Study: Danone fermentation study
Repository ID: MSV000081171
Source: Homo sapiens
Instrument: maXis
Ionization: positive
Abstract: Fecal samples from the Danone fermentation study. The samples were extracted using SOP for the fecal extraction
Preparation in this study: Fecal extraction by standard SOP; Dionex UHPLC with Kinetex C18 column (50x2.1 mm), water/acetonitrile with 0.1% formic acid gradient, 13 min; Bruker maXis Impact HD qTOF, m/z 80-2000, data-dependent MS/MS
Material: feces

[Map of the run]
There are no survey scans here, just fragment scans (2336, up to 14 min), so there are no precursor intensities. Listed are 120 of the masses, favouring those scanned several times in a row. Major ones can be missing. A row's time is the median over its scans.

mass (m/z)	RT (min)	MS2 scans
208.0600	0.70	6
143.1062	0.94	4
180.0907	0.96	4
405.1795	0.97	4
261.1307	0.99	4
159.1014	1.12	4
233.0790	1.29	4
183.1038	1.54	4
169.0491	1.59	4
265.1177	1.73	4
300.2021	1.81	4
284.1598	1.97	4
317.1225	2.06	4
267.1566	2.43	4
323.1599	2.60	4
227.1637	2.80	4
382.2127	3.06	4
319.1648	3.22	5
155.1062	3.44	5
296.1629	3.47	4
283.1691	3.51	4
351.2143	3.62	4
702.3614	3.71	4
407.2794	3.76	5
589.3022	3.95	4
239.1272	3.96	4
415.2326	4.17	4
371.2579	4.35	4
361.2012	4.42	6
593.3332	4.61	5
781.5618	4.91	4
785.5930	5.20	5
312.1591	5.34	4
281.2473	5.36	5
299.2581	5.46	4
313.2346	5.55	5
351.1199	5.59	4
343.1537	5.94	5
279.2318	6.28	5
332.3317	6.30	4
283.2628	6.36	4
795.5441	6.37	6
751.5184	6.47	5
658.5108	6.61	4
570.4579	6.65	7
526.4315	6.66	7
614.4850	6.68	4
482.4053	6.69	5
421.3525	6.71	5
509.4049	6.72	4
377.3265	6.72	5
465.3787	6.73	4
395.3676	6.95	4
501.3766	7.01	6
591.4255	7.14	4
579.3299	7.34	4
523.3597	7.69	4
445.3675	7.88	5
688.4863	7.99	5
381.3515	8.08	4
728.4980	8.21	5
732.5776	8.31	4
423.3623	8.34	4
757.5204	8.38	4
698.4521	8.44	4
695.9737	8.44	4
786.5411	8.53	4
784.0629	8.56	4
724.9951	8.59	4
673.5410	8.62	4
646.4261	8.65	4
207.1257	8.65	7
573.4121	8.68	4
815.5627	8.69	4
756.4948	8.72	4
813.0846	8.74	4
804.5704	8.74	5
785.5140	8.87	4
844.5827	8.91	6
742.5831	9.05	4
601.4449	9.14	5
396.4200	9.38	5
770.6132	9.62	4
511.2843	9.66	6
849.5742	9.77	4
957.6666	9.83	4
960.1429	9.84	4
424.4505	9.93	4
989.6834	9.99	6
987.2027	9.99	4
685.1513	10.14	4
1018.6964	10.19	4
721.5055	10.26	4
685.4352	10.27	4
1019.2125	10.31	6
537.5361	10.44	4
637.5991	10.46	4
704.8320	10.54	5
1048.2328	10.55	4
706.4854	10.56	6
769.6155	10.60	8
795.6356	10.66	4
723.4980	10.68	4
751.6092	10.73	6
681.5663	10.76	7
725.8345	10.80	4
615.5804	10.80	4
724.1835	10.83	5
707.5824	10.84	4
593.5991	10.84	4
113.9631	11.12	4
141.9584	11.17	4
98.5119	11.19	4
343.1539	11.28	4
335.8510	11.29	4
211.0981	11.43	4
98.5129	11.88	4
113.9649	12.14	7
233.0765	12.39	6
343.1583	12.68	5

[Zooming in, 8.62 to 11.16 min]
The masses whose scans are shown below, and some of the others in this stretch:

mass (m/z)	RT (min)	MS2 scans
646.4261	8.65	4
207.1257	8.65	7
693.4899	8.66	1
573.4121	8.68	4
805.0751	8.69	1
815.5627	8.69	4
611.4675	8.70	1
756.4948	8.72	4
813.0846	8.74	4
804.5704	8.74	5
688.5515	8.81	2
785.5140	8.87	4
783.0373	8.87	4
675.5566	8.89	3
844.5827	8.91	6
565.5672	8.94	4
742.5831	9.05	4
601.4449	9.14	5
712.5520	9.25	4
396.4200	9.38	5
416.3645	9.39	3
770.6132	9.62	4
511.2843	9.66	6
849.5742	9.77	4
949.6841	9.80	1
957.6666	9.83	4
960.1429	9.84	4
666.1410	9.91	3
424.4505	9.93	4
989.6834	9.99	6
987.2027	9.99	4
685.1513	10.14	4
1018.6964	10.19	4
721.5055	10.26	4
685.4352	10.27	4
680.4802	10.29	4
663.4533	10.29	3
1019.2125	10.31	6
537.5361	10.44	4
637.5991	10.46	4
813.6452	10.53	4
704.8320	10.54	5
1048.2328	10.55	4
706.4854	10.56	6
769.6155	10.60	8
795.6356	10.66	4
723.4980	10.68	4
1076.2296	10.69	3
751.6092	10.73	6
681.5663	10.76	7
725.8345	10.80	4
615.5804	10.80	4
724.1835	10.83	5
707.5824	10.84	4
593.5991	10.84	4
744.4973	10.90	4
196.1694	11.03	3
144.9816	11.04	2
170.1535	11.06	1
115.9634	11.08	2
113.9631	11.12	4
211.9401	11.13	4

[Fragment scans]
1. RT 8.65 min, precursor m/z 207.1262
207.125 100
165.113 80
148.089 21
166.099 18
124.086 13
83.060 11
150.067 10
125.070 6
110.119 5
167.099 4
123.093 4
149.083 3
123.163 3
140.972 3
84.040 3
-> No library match. Formula: undetermined.

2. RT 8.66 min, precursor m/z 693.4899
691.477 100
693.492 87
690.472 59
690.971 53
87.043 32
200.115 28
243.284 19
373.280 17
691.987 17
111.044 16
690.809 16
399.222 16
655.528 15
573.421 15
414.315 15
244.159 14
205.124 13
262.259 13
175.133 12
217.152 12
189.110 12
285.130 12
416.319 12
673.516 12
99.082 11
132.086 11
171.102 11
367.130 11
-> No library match. Formula: undetermined. Fragments with one fitting formula: 171.102 C9H15O3+, 111.044 C6H7O2+.

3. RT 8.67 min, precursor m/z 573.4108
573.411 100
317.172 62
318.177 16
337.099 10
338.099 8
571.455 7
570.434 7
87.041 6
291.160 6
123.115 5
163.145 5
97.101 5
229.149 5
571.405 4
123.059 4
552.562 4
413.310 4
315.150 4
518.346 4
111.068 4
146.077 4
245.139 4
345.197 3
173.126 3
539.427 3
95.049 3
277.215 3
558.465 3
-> Ion formula probably C33H58NaO6+. A better scan would help confirm this.
Assigned peaks: 95.049 = C6H7O+; 97.101 = C7H13+; 277.215 = C18H29O2+; 317.172 = C17H26NaO4+; 573.411 = precursor

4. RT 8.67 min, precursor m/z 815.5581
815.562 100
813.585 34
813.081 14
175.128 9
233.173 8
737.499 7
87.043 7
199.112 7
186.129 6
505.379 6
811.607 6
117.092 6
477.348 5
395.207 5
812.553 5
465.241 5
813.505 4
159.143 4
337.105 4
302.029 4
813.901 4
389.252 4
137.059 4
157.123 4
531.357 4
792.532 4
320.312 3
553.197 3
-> Ion formula probably C42H82NNaO10P+. The selected precursor is its M+1 isotope peak.

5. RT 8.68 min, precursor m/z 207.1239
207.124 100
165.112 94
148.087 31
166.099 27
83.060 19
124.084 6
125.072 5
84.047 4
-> Composition C10H15N4O+; not identified further.
Assigned peaks: 83.060 = C4H7N2+; 148.087 = C8H10N3+; 165.112 = C8H13N4+; 207.124 = precursor

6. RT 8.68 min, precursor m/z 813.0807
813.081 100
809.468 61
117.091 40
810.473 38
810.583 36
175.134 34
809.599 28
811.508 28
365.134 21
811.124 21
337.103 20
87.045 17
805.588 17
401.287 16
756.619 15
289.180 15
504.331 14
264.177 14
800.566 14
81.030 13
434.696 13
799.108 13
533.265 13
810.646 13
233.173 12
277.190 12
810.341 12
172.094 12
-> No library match. Formula: undetermined. Fragments with one fitting formula: 117.091 C6H13O2+.

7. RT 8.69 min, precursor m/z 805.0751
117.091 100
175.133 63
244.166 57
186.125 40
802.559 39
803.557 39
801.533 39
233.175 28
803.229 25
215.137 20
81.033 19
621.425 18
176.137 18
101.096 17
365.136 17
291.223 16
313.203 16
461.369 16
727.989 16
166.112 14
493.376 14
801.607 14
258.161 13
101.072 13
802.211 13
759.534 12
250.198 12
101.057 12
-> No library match. Formula: undetermined. Fragments with one fitting formula: 117.091 C6H13O2+, 101.096 C6H13O+, 81.033 C5H5O+.

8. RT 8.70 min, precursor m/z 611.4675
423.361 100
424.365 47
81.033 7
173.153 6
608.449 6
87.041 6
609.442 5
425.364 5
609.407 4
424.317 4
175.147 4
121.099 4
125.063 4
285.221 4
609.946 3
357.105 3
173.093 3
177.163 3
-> Ion formula probably C39H63O5+.
Assigned peaks: 81.033 = C5H5O+; 173.153 = C10H21O2+; 175.147 = C13H19+; 423.361 = C30H47O+

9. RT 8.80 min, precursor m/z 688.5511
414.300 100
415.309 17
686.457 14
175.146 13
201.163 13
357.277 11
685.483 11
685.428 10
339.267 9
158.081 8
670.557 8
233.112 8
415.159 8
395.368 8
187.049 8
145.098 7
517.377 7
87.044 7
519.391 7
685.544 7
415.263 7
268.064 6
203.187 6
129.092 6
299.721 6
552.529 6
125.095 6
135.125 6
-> Composition C42H74NO6+; not identified further.
Assigned peaks: 87.044 = C4H7O2+; 125.095 = C8H13O+; 158.081 = C7H12NO3+; 201.163 = C15H21+; 339.267 = C24H35O+; 357.277 = C24H37O2+; 414.300 = C26H40NO3+; 415.309 = C26H41NO3+•
Chance of each structure for C42H73NO6 [M+H]+: CCCCCCCCCCCCCCCC(=O)OC1CC2CC(O)CCC2(C)C2CCC3(C)C(C(C)CCC(=O)NCC(=O)O)CCC3C12 (in silico): 0.09; CCCCCCCCCCCCCCCC(=O)OC1CCC2(C)C(CCC3C2CC(O)C2(C)C(C(C)CCC(=O)NCC(=O)O)CCC32)C1: 0.08; none of these: 0.83

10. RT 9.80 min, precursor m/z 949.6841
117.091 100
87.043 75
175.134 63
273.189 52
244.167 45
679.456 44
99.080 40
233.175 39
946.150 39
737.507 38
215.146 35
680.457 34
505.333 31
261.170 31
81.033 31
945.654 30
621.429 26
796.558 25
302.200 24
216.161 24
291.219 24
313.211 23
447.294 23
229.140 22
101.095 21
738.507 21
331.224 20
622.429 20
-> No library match. Formula: undetermined. Fragments with one fitting formula: 81.033 C5H5O+.

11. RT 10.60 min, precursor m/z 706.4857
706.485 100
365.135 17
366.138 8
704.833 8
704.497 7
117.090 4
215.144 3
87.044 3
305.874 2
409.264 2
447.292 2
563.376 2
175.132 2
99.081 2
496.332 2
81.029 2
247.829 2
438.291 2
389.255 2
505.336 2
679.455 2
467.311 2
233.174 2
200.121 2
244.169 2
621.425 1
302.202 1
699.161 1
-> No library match. Formula: undetermined. Fragments with one fitting formula: 117.090 C6H13O2+, 99.081 C6H11O+, 87.044 C4H7O2+.

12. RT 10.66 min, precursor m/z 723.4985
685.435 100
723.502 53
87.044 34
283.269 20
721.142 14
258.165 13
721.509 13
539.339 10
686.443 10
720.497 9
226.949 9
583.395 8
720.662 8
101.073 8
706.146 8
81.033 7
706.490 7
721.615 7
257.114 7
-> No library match. Formula: undetermined. Fragments with one fitting formula: 87.044 C4H7O2+, 81.033 C5H5O+.

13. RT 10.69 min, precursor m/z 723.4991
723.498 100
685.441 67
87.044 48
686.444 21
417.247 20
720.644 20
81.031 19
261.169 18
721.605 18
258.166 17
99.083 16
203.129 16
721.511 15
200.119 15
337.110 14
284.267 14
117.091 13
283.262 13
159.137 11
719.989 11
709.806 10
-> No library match. Formula: undetermined. Fragments with one fitting formula: 117.091 C6H13O2+, 87.044 C4H7O2+.

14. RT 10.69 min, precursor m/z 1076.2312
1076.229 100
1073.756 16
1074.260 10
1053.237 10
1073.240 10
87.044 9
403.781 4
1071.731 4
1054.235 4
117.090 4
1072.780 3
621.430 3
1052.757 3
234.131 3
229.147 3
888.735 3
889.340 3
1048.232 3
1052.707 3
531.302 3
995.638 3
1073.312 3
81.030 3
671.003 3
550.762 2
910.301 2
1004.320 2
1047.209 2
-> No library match. Formula: undetermined. Precursor loses CO to 1048.232. Fragments with one fitting formula: 117.090 C6H13O2+, 87.044 C4H7O2+.

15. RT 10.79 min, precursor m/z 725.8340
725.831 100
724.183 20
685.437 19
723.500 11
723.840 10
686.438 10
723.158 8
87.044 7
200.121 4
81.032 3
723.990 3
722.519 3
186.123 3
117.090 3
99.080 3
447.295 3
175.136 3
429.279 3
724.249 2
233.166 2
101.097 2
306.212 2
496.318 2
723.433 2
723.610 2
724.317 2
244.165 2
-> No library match. Formula: undetermined. Fragments with one fitting formula: 99.080 C6H11O+, 87.044 C4H7O2+.

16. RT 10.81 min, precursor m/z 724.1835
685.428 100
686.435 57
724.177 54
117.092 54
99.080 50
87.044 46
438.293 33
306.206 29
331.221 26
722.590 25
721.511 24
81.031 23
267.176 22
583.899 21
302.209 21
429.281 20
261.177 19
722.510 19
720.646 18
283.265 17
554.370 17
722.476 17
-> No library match. Formula: undetermined. Fragments with one fitting formula: 99.080 C6H11O+, 87.044 C4H7O2+.

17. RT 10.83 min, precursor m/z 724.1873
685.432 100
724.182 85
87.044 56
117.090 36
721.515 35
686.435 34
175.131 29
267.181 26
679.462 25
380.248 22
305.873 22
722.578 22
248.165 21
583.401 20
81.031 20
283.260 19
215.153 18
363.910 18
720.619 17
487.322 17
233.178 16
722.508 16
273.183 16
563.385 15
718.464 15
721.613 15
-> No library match. Formula: undetermined. Fragments with one fitting formula: 117.090 C6H13O2+, 87.044 C4H7O2+.

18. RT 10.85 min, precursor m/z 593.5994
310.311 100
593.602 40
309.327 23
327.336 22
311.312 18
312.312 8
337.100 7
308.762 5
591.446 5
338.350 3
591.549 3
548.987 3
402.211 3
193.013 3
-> Composition C38H77N2O2+; not identified further. A better scan would help confirm this.

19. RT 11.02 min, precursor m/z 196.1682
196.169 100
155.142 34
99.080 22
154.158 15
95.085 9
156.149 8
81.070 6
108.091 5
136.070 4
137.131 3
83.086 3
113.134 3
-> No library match. Formula: undetermined. Precursor loses C2H2O to 154.158. Fragments with one fitting formula: 99.080 C6H11O+, 95.085 C7H11+, 81.070 C6H9+.

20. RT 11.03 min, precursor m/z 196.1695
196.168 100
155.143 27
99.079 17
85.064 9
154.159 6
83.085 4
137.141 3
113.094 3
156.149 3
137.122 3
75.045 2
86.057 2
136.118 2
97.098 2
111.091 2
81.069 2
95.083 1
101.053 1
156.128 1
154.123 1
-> Composition C12H22NO+; not identified further. A better scan would help confirm this.
Assigned peaks: 81.069 = C6H9+; 83.085 = C6H11+; 85.064 = C5H9O+; 154.159 = C10H20N+; 155.143 = C10H19O+; 196.168 = precursor

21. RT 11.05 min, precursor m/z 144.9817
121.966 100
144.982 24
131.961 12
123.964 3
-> Reads as inorganic or metal-containing ion.

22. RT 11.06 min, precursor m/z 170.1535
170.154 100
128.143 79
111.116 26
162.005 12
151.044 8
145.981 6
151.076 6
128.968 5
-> Likely formula C10H19NO ([M+H]+, ion C10H20NO+).
Assigned peaks: 111.116 = C8H15+; 128.143 = C8H18N+; 170.154 = precursor

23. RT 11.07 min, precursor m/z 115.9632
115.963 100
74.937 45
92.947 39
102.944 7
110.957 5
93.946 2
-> Reads as inorganic or metal-containing ion.

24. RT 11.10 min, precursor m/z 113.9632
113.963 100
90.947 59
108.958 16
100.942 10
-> Reads as inorganic or metal-containing ion.

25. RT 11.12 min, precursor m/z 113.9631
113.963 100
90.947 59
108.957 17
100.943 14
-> Reads as inorganic or metal-containing ion.

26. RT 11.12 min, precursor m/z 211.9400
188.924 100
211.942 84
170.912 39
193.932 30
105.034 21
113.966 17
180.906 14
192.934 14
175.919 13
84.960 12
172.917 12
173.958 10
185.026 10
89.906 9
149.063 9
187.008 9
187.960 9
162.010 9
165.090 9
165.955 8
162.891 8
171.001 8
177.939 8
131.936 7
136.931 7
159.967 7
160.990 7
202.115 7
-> Reads as inorganic or metal-containing ion.

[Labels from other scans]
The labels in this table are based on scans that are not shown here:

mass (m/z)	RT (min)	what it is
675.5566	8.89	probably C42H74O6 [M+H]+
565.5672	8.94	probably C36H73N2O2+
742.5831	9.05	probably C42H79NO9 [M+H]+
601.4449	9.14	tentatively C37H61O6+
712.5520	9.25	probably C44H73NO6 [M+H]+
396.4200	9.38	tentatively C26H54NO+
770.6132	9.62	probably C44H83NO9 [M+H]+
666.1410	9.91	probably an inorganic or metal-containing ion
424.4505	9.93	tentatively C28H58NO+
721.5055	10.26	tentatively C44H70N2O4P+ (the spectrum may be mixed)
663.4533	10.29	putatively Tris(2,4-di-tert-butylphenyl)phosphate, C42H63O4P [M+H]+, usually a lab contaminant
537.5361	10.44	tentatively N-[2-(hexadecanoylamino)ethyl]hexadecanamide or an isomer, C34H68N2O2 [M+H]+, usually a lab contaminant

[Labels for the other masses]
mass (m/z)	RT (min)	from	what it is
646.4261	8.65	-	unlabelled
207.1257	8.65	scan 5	C10H15N4O+
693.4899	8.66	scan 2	unlabelled
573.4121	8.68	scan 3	tentatively C33H58NaO6+
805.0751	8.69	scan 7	unlabelled
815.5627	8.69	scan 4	perhaps an isotope peak of C42H82NNaO10P+
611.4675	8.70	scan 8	tentatively C39H63O5+
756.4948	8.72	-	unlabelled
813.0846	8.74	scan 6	unlabelled
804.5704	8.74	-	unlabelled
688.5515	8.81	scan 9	C42H74NO6+
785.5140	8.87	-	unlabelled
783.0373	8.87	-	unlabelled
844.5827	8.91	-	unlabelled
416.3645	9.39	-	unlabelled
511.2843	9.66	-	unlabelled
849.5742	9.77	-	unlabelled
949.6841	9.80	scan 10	unlabelled
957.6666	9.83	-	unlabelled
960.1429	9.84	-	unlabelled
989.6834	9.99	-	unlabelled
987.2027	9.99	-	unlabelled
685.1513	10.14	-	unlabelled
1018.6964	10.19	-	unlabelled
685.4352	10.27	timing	probably [M+Na]+ of the molecule that gives 663.4533 (putatively Tris(2,4-di-tert-butylphenyl)phosphate), usually a lab contaminant
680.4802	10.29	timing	probably [M+NH4]+ of the molecule that gives 663.4533 (putatively Tris(2,4-di-tert-butylphenyl)phosphate), usually a lab contaminant
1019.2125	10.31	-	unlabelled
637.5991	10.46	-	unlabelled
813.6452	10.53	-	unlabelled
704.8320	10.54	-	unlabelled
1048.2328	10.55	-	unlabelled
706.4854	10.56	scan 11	unlabelled
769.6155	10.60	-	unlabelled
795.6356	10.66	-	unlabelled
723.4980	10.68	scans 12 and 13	unlabelled
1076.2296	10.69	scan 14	unlabelled
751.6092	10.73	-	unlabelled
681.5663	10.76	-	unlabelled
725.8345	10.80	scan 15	unlabelled
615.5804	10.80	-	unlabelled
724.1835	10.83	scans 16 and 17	unlabelled
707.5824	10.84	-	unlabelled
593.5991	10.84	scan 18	probably C38H77N2O2+
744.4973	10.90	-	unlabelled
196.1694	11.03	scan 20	probably C12H22NO+
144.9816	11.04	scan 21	probably an inorganic or metal-containing ion
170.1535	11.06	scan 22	probably C10H19NO [M+H]+
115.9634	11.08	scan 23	probably an inorganic or metal-containing ion
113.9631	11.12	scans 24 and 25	probably an inorganic or metal-containing ion
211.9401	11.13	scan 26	probably an inorganic or metal-containing ion

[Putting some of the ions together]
- At 10.29 min, 3 masses probably come from one molecule, putatively Tris(2,4-di-tert-butylphenyl)phosphate (C42H63O4P), usually a lab contaminant: 663.4533 [M+H]+, 685.4352 [M+Na]+ and 680.4802 [M+NH4]+.